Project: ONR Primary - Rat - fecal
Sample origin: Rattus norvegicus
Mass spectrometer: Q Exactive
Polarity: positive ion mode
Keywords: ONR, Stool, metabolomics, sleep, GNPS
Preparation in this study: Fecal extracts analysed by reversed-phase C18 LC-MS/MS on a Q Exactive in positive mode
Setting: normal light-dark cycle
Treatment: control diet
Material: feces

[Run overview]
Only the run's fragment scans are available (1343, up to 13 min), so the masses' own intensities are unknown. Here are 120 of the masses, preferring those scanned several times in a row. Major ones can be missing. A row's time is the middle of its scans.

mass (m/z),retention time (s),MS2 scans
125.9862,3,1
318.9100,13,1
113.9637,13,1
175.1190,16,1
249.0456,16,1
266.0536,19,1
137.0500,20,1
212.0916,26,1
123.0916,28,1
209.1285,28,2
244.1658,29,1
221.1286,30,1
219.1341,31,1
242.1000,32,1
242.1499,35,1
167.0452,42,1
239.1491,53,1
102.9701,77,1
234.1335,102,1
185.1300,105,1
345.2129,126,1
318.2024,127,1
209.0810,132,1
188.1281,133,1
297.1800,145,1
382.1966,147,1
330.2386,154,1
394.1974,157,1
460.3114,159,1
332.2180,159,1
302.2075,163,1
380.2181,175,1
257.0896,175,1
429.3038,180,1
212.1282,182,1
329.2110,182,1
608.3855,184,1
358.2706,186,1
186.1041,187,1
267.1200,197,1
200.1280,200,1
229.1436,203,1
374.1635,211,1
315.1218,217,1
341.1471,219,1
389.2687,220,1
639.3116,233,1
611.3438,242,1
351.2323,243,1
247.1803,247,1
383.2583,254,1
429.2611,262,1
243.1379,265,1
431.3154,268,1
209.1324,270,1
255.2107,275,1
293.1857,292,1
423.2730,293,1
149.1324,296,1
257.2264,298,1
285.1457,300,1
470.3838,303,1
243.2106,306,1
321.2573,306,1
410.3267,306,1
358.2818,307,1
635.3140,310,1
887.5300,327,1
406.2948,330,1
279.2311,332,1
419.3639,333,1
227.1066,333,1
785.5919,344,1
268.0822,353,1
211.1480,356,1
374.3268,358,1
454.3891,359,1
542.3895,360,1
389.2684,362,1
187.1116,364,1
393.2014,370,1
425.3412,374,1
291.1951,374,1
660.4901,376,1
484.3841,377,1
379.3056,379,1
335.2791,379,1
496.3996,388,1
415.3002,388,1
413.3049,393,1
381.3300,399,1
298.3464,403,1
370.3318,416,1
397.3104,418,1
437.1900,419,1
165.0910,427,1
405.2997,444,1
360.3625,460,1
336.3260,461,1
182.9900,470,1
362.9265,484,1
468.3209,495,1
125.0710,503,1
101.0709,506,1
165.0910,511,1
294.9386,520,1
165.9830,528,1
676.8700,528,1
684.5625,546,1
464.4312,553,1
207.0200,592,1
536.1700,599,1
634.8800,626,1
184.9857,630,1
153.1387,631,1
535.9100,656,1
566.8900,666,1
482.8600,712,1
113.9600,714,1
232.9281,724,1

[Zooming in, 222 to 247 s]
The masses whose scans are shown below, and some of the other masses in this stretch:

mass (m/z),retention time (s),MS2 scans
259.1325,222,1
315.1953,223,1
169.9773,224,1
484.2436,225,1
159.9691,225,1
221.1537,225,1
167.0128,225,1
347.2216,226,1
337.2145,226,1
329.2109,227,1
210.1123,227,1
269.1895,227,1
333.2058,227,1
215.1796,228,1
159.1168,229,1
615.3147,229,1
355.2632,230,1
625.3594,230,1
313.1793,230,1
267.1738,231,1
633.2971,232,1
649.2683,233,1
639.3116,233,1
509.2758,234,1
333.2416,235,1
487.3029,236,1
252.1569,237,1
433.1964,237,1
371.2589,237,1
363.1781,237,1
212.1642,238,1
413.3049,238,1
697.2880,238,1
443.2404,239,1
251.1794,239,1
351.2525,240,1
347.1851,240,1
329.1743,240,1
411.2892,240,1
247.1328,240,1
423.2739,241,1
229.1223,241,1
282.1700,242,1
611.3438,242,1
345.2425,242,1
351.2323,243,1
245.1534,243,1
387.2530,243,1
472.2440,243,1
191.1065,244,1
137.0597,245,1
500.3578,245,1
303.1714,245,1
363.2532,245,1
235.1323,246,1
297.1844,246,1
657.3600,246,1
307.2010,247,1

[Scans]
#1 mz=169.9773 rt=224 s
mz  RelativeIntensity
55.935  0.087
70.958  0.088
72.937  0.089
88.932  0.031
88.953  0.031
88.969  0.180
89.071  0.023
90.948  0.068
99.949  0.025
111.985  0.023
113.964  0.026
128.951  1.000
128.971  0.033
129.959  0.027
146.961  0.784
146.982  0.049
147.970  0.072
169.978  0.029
Reads as inorganic or metal-containing ion.

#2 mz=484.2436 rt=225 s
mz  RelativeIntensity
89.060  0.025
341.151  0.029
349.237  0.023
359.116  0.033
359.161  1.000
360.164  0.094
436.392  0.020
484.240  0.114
Best ion formula, uncertain: C26H34N3O6+.
Peak assignments: 484.240 precursor; 359.161 C19H23N2O5+

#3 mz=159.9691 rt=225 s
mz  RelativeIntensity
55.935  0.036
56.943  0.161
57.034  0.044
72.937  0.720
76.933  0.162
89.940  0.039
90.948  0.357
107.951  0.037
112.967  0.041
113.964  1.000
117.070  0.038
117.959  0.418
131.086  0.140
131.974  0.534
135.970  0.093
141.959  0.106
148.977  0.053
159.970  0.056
Reads as inorganic or metal-containing ion.

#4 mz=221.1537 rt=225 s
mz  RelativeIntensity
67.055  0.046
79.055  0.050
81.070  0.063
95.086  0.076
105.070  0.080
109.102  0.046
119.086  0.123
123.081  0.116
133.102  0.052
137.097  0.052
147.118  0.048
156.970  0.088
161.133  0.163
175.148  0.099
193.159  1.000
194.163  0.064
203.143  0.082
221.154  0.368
The ion is C14H21O2+.
Peak assignments: 221.154 precursor; 203.143 C14H19O+ loss of H2O; 193.159 C13H21O+ loss of CO; 175.148 C13H19+ loss of CH2O2; 161.133 C12H17+ loss of C2H4O2; 147.118 C11H15+ loss of C3H6O2; 137.097 C9H13O+ loss of C5H8O; 133.102 C10H13+ loss of C4H8O2; 123.081 C8H11O+ loss of C6H10O; 119.086 C9H11+; 109.102 C8H13+; 105.070 C8H9+; 95.086 C7H11+; 81.070 C6H9+; 79.055 C6H7+; 67.055 C5H7+

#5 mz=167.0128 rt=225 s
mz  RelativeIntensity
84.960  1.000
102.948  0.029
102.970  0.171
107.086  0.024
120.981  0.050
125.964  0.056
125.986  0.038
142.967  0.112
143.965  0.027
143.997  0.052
Reads as inorganic or metal-containing ion.

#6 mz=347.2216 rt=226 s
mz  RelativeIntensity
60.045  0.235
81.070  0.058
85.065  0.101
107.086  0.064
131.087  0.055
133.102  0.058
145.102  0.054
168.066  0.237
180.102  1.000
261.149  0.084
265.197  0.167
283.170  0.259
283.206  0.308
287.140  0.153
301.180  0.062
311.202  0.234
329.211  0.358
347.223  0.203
The ion is C21H31O4+.

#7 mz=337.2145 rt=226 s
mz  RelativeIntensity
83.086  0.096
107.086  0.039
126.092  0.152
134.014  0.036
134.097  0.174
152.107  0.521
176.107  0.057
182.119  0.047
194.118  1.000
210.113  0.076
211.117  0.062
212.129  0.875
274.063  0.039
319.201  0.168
The ion is C21H30NaO2+. This ion alone may not settle the call. Some main peaks are unassigned, so the spectrum may be mixed.

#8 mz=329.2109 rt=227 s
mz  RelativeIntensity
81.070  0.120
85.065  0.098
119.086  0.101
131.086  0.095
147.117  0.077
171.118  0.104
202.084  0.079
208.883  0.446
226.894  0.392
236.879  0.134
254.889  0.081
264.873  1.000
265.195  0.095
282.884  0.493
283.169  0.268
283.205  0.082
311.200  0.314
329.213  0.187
Best ion formula, uncertain: C21H29O3+. Some main peaks are unassigned, so the spectrum may be mixed.

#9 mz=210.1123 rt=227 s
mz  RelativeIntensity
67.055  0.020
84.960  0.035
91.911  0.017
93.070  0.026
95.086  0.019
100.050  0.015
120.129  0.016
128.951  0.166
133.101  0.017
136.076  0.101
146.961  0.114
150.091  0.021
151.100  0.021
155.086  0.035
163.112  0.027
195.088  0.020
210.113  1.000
The ion is C11H16NO3+. This scan alone may not settle the call.

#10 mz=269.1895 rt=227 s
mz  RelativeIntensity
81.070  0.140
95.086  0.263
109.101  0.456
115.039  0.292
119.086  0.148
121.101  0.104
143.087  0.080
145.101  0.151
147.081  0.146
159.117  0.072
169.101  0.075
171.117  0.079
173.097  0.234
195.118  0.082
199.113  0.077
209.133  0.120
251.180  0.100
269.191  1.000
The ion is C19H25O+.
Peak assignments: 269.191 precursor; 251.180 C19H23+ loss of H2O; 209.133 C16H17+ loss of C3H8O; 199.113 C14H15O+ loss of C5H10; 173.097 C12H13O+ loss of C7H12; 171.117 C13H15+ loss of C6H10O; 169.101 C13H13+; 159.117 C12H15+; 147.081 C10H11O+; 145.101 C11H13+; 143.087 C11H11+; 121.101 C9H13+; 119.086 C9H11+; 109.101 C8H13+; 95.086 C7H11+; 81.070 C6H9+

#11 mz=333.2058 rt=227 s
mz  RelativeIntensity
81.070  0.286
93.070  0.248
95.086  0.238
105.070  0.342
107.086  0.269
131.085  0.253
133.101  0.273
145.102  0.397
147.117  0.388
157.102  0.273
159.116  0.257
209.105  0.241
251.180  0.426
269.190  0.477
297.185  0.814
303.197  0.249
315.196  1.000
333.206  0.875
C20H29O4+; most likely C20H28O4 as [M+H]+. No structure assigned.
Peak assignments: 333.206 precursor; 315.196 C20H27O3+ loss of H2O; 303.197 C19H27O3+ loss of CH2O; 297.185 C20H25O2+ loss of 2 H2O; 269.190 C19H25O+ loss of CH2O2 + H2O; 251.180 C19H23+; 159.116 C12H15+; 157.102 C12H13+; 147.117 C11H15+; 145.102 C11H13+; 133.101 C10H13+; 131.085 C10H11+; 107.086 C8H11+; 105.070 C8H9+; 95.086 C7H11+; 93.070 C7H9+; 81.070 C6H9+

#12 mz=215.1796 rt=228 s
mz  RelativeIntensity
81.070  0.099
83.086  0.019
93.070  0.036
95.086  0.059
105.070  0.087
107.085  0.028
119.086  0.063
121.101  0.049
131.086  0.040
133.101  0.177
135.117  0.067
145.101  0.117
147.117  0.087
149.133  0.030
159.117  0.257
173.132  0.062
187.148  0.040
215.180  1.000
The ion is C16H23+.
Peak assignments: 215.180 precursor; 187.148 C14H19+ loss of C2H4; 173.132 C13H17+ loss of C3H6; 159.117 C12H15+ loss of C4H8; 149.133 C11H17+ loss of C5H6; 147.117 C11H15+ loss of C5H8; 145.101 C11H13+ loss of C5H10; 135.117 C10H15+ loss of C6H8; 133.101 C10H13+ loss of C6H10; 131.086 C10H11+ loss of C6H12; 121.101 C9H13+ loss of C7H10; 119.086 C9H11+ loss of C7H12; 107.085 C8H11+; 105.070 C8H9+; 95.086 C7H11+; 93.070 C7H9+; 83.086 C6H11+; 81.070 C6H9+

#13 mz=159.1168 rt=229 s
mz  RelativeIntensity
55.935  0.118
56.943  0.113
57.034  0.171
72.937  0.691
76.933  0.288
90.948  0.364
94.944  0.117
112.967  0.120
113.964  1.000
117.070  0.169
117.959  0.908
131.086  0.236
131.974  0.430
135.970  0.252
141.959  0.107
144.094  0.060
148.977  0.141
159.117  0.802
The ion is C12H15+. This scan alone may not settle the call. Some main peaks are unassigned, so the spectrum may be mixed.

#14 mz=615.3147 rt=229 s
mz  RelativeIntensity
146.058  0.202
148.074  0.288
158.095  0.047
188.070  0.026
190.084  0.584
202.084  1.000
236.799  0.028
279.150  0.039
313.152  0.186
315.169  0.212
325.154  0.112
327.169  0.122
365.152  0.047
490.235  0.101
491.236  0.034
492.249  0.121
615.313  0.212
Tentatively Urobilinogen, CCC1=C(C)C(Cc2[nH]c(Cc3[nH]c(CC4NC(=O)C(C)=C4CC)c(C)c3CCC(=O)O)c(CCC(=O)O)c2C)NC1=O (C33H44N4O6, [M+Na]+). Likely class: Tetrapyrroles and derivatives.
Ranked candidates for C33H44N4O6 [M+Na]+: Urobilinogen, CCC1=C(C)C(Cc2[nH]c(Cc3[nH]c(CC4NC(=O)C(C)=C4CC)c(C)c3CCC(=O)O)c(CCC(=O)O)c2C)NC1=O (0.68); CCC1=C(C)C(Cc2[nH]c(Cc3[nH]c(CC4NC(=O)C(CC)=C4C)c(C)c3CCC(=O)O)c(CCC(=O)O)c2C)NC1=O (0.08); not listed (0.24)
Peak assignments: 615.313 precursor; 365.152 C24H22NaO2+; 327.169 C17H24N2NaO3+; 315.169 C16H24N2NaO3+; 202.084 C10H13NNaO2+; 190.084 C9H13NNaO2+; 158.095 C9H13NNa+; 148.074 C7H11NNaO+; 146.058 C7H9NNaO+

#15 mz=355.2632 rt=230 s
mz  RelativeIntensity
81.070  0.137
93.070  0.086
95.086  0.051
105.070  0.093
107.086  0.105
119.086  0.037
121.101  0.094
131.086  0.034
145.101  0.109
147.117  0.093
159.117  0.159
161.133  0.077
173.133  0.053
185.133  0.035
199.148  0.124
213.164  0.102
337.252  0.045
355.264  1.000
The ion is C24H35O2+.
Ranked candidates for C24H38O4 [M+H-2H2O]+: Apocholic acid, CC(CCC(=O)O)C1CCC2=C3CCC4CC(O)CCC4(C)C3CC(O)C21C (0.07); 3a,7k-chenodeoxy-cholic-acid, CC(CCC(=O)O)C1CCC2C3C(=O)CC4CC(O)CCC4(C)C3CCC12C (0.04); not listed (0.89)
Peak assignments: 355.264 precursor; 337.252 C24H33O+ loss of H2O; 213.164 C16H21+; 199.148 C15H19+; 185.133 C14H17+; 173.133 C13H17+; 161.133 C12H17+; 159.117 C12H15+; 147.117 C11H15+; 145.101 C11H13+; 131.086 C10H11+; 121.101 C9H13+; 119.086 C9H11+; 107.086 C8H11+; 105.070 C8H9+; 95.086 C7H11+; 93.070 C7H9+; 81.070 C6H9+

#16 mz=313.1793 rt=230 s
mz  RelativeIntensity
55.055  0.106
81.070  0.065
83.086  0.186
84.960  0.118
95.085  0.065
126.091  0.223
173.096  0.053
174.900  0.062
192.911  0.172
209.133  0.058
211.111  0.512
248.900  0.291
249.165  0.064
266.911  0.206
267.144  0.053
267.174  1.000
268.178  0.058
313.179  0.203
The ion is C20H25O3+. This scan alone may not settle the call.
Peak assignments: 313.179 precursor; 267.174 C19H23O+ loss of CH2O2; 249.165 C19H21+ loss of CH2O2 + H2O; 211.111 C15H15O+; 209.133 C16H17+; 173.096 C12H13O+; 95.085 C7H11+; 83.086 C6H11+; 81.070 C6H9+; 55.055 C4H7+

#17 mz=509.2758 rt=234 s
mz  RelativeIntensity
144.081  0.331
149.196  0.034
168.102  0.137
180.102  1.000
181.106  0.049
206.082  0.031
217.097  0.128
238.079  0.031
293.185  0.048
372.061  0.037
Tentative formulas, best first: C28H37N4O5+, score 0.15. Fragments with one fitting formula: 144.081 C10H10N+.

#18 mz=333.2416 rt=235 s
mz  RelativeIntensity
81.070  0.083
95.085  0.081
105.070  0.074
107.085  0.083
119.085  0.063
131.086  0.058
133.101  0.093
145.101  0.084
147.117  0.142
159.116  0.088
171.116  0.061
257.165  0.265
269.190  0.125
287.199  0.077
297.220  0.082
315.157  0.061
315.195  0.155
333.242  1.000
C21H33O3+; most likely C21H32O3 as [M+H]+. No structure assigned.
Ranked candidates for C21H32O3 [M+H]+: Alfaxalone, CC(=O)C1CCC2C3CCC4CC(O)CCC4(C)C3C(=O)CC12C (0.27); 5beta-dihydrodeoxycorticosterone, CC12CCC(=O)CC1CCC1C2CCC2(C)C(C(=O)CO)CCC12 (0.09); C#CC1(O)CCC2C3CCC4CC(O)C(O)CC4(C)C3CCC21C (0.08); C#CC1(O)CCC2C3C(O)CC4CC(O)CCC4(C)C3CCC21C (0.04); C#CC1(O)CCC2C3CC(O)C4CC(O)CCC4(C)C3CCC21C (in silico) (0.03); not listed (0.49)
Peak assignments: 333.242 precursor; 269.190 C19H25O+; 171.116 C13H15+; 159.116 C12H15+; 147.117 C11H15+; 145.101 C11H13+; 133.101 C10H13+; 131.086 C10H11+; 119.085 C9H11+; 107.085 C8H11+; 105.070 C8H9+; 95.085 C7H11+; 81.070 C6H9+

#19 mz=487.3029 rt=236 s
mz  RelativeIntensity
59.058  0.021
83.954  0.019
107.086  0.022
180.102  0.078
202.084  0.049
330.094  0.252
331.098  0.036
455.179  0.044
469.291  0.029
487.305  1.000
Best ion formula, uncertain: C27H44NaO6+. This scan alone may not settle the call.

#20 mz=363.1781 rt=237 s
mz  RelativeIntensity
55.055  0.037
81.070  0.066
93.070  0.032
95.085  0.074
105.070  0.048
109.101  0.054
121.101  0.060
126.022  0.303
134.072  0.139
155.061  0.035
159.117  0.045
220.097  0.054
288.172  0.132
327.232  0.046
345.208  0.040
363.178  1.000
Best ion formula, uncertain: C18H28NaO6+. This ion alone may not settle the call.
Peak assignments: 363.178 precursor; 288.172 C18H24O3+•; 159.117 C12H15+; 134.072 C9H10O+•; 121.101 C9H13+; 109.101 C8H13+; 105.070 C8H9+; 95.085 C7H11+; 93.070 C7H9+; 81.070 C6H9+; 55.055 C4H7+

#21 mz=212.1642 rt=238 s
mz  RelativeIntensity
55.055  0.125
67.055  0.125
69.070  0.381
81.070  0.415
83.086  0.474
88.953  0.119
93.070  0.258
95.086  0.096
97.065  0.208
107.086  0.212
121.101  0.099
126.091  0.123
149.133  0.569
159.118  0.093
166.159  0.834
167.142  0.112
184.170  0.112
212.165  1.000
The ion is C12H22NO2+.
Peak assignments: 212.165 precursor; 184.170 C11H22NO+ loss of CO; 166.159 C11H20N+ loss of CH2O2; 159.118 C12H15+ loss of 2 H2O + NH3; 149.133 C11H17+ loss of CH5NO2; 126.091 C7H12NO+ loss of C5H10O; 121.101 C9H13+ loss of C3H9NO2; 107.086 C8H11+; 97.065 C6H9O+; 95.086 C7H11+; 93.070 C7H9+; 83.086 C6H11+; 81.070 C6H9+; 69.070 C5H9+; 67.055 C5H7+; 55.055 C4H7+

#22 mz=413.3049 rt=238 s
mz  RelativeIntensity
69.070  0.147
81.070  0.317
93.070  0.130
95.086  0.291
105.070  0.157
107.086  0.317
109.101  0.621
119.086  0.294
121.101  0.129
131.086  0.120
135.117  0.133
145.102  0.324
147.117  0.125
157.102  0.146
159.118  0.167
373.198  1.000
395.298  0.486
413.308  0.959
Fragments with one fitting formula: 159.118 C12H15+, 157.102 C12H13+, 147.117 C11H15+, 145.102 C11H13+, 135.117 C10H15+, 131.086 C10H11+, 121.101 C9H13+, 119.086 C9H11+, 109.101 C8H13+, 107.086 C8H11+, 105.070 C8H9+, 95.086 C7H11+, 93.070 C7H9+, 81.070 C6H9+, 69.070 C5H9+.

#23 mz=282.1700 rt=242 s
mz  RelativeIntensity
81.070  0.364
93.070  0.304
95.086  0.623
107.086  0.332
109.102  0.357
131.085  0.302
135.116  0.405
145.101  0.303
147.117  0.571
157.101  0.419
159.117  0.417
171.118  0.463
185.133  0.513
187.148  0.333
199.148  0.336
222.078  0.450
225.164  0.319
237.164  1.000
The ion is C15H24NO4+.
Peak assignments: 187.148 C14H19+ loss of CH5NO4; 185.133 C14H17+; 171.118 C13H15+; 159.117 C12H15+; 157.101 C12H13+; 147.117 C11H15+; 145.101 C11H13+; 135.116 C10H15+; 131.085 C10H11+; 109.102 C8H13+; 107.086 C8H11+; 95.086 C7H11+; 93.070 C7H9+; 81.070 C6H9+

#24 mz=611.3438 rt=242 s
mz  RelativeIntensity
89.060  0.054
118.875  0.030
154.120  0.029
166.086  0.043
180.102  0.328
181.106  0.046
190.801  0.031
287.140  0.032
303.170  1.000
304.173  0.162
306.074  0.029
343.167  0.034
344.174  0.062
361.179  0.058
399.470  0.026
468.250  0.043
C33H47N4O7+; most likely C33H46N4O7 as [M+H]+. No structure assigned. This scan alone may not settle the call.
Peak assignments: 468.250 C26H34N3O5+; 303.170 C17H23N2O3+; 180.102 C10H14NO2+; 166.086 C9H12NO2+

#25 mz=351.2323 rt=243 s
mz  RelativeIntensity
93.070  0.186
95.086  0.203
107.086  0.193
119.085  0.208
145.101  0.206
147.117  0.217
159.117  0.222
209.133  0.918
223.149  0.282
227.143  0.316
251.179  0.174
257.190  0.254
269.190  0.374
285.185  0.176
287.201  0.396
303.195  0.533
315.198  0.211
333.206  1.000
The ion is C24H31O2+. Possibly formed in the source.
Peak assignments: 287.201 C19H27O2+ loss of C5H4; 285.185 C19H25O2+ loss of C5H6; 269.190 C19H25O+ loss of C5H6O; 257.190 C18H25O+ loss of C6H6O; 251.179 C19H23+; 227.143 C16H19O+; 223.149 C17H19+; 209.133 C16H17+; 159.117 C12H15+; 147.117 C11H15+; 145.101 C11H13+; 119.085 C9H11+; 107.086 C8H11+; 95.086 C7H11+; 93.070 C7H9+

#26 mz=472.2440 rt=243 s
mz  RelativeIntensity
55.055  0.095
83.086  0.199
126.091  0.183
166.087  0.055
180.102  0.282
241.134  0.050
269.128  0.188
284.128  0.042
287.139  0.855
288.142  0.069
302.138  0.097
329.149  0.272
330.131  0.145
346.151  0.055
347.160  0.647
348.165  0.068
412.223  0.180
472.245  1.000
C25H34N3O6+; most likely C25H33N3O6 as [M+H]+. No structure assigned.
Peak assignments: 472.245 precursor; 412.223 C23H30N3O4+ loss of C2H4O2; 347.160 C18H23N2O5+; 329.149 C18H21N2O4+; 302.138 C17H20NO4+; 287.139 C16H19N2O3+; 284.128 C17H18NO3+; 269.128 C16H17N2O2+; 241.134 C15H17N2O+; 180.102 C10H14NO2+; 166.087 C9H12NO2+; 126.091 C7H12NO+; 83.086 C6H11+; 55.055 C4H7+

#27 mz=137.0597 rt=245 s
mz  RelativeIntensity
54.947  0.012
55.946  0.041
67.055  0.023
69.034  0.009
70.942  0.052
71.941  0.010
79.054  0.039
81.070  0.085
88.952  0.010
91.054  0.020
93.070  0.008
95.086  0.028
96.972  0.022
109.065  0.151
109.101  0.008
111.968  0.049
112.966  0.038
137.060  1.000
The ion is C8H9O2+. This scan alone may not settle the call.
Peak assignments: 137.060 precursor; 109.065 C7H9O+ loss of CO; 93.070 C7H9+ loss of CO2; 91.054 C7H7+ loss of CH2O2; 81.070 C6H9+ loss of C2O2; 79.054 C6H7+ loss of C2H2O2; 69.034 C4H5O+ loss of C4H4O; 67.055 C5H7+ loss of C3H2O2

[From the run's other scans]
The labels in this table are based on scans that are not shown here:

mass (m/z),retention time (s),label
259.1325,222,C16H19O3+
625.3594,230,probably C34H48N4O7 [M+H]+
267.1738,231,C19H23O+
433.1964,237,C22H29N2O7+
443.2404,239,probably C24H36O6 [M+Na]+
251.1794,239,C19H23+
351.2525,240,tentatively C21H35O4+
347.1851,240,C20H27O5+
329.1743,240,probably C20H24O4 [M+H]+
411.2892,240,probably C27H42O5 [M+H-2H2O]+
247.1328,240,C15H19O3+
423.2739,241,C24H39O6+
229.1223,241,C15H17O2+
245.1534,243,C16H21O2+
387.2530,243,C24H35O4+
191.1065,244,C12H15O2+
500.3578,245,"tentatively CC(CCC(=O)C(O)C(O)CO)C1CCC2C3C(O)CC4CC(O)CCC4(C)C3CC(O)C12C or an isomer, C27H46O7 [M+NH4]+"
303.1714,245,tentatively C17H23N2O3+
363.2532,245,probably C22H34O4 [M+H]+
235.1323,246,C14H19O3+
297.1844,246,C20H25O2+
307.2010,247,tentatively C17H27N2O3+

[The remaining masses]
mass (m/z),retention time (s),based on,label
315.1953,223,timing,probably [M+H-H2O]+ of the molecule that gives 333.2058 (C20H28O4)
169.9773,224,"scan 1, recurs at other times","probably an inorganic or metal-containing ion (perhaps background, or a peak's tail)"
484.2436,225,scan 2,tentatively C26H34N3O6+
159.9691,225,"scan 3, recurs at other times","probably an inorganic or metal-containing ion (perhaps background, or a peak's tail)"
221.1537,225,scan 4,C14H21O2+
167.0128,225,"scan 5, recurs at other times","probably an inorganic or metal-containing ion (perhaps background, or a peak's tail)"
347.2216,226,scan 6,probably C21H31O4+
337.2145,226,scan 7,probably C21H30NaO2+ (the spectrum may be mixed)
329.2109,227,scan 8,tentatively C21H29O3+ (the spectrum may be mixed)
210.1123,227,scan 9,probably C11H16NO3+
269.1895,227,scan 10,C19H25O+
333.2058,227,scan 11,probably C20H28O4 [M+H]+
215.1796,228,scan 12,C16H23+
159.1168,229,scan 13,probably C12H15+ (the spectrum may be mixed)
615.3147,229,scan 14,"tentatively Urobilinogen, C33H44N4O6 [M+Na]+"
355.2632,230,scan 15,C24H35O2+
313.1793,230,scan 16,probably C20H25O3+
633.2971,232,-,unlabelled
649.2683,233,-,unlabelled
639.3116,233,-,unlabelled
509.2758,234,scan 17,unlabelled
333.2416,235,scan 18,probably C21H32O3 [M+H]+
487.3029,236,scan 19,tentatively C27H44NaO6+
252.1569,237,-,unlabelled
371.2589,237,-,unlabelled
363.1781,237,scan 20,tentatively C18H28NaO6+
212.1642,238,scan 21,C12H22NO2+
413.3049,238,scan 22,unlabelled
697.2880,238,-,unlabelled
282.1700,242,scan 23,C15H24NO4+
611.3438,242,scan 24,probably C33H46N4O7 [M+H]+
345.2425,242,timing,probably [M+H-H2O]+ of the molecule that gives 363.2532 (C22H34O4)
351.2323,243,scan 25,probably C24H31O2+
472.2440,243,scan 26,probably C25H33N3O6 [M+H]+
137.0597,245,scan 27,probably C8H9O2+
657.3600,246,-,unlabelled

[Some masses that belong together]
- At 227 s, 2 masses probably come from one molecule, C20H28O4: 333.2058 [M+H]+ and 315.1953 [M+H-H2O]+.
- At 245 s, 2 masses probably come from one molecule, C22H34O4: 363.2532 [M+H]+ and 345.2425 [M+H-H2O]+.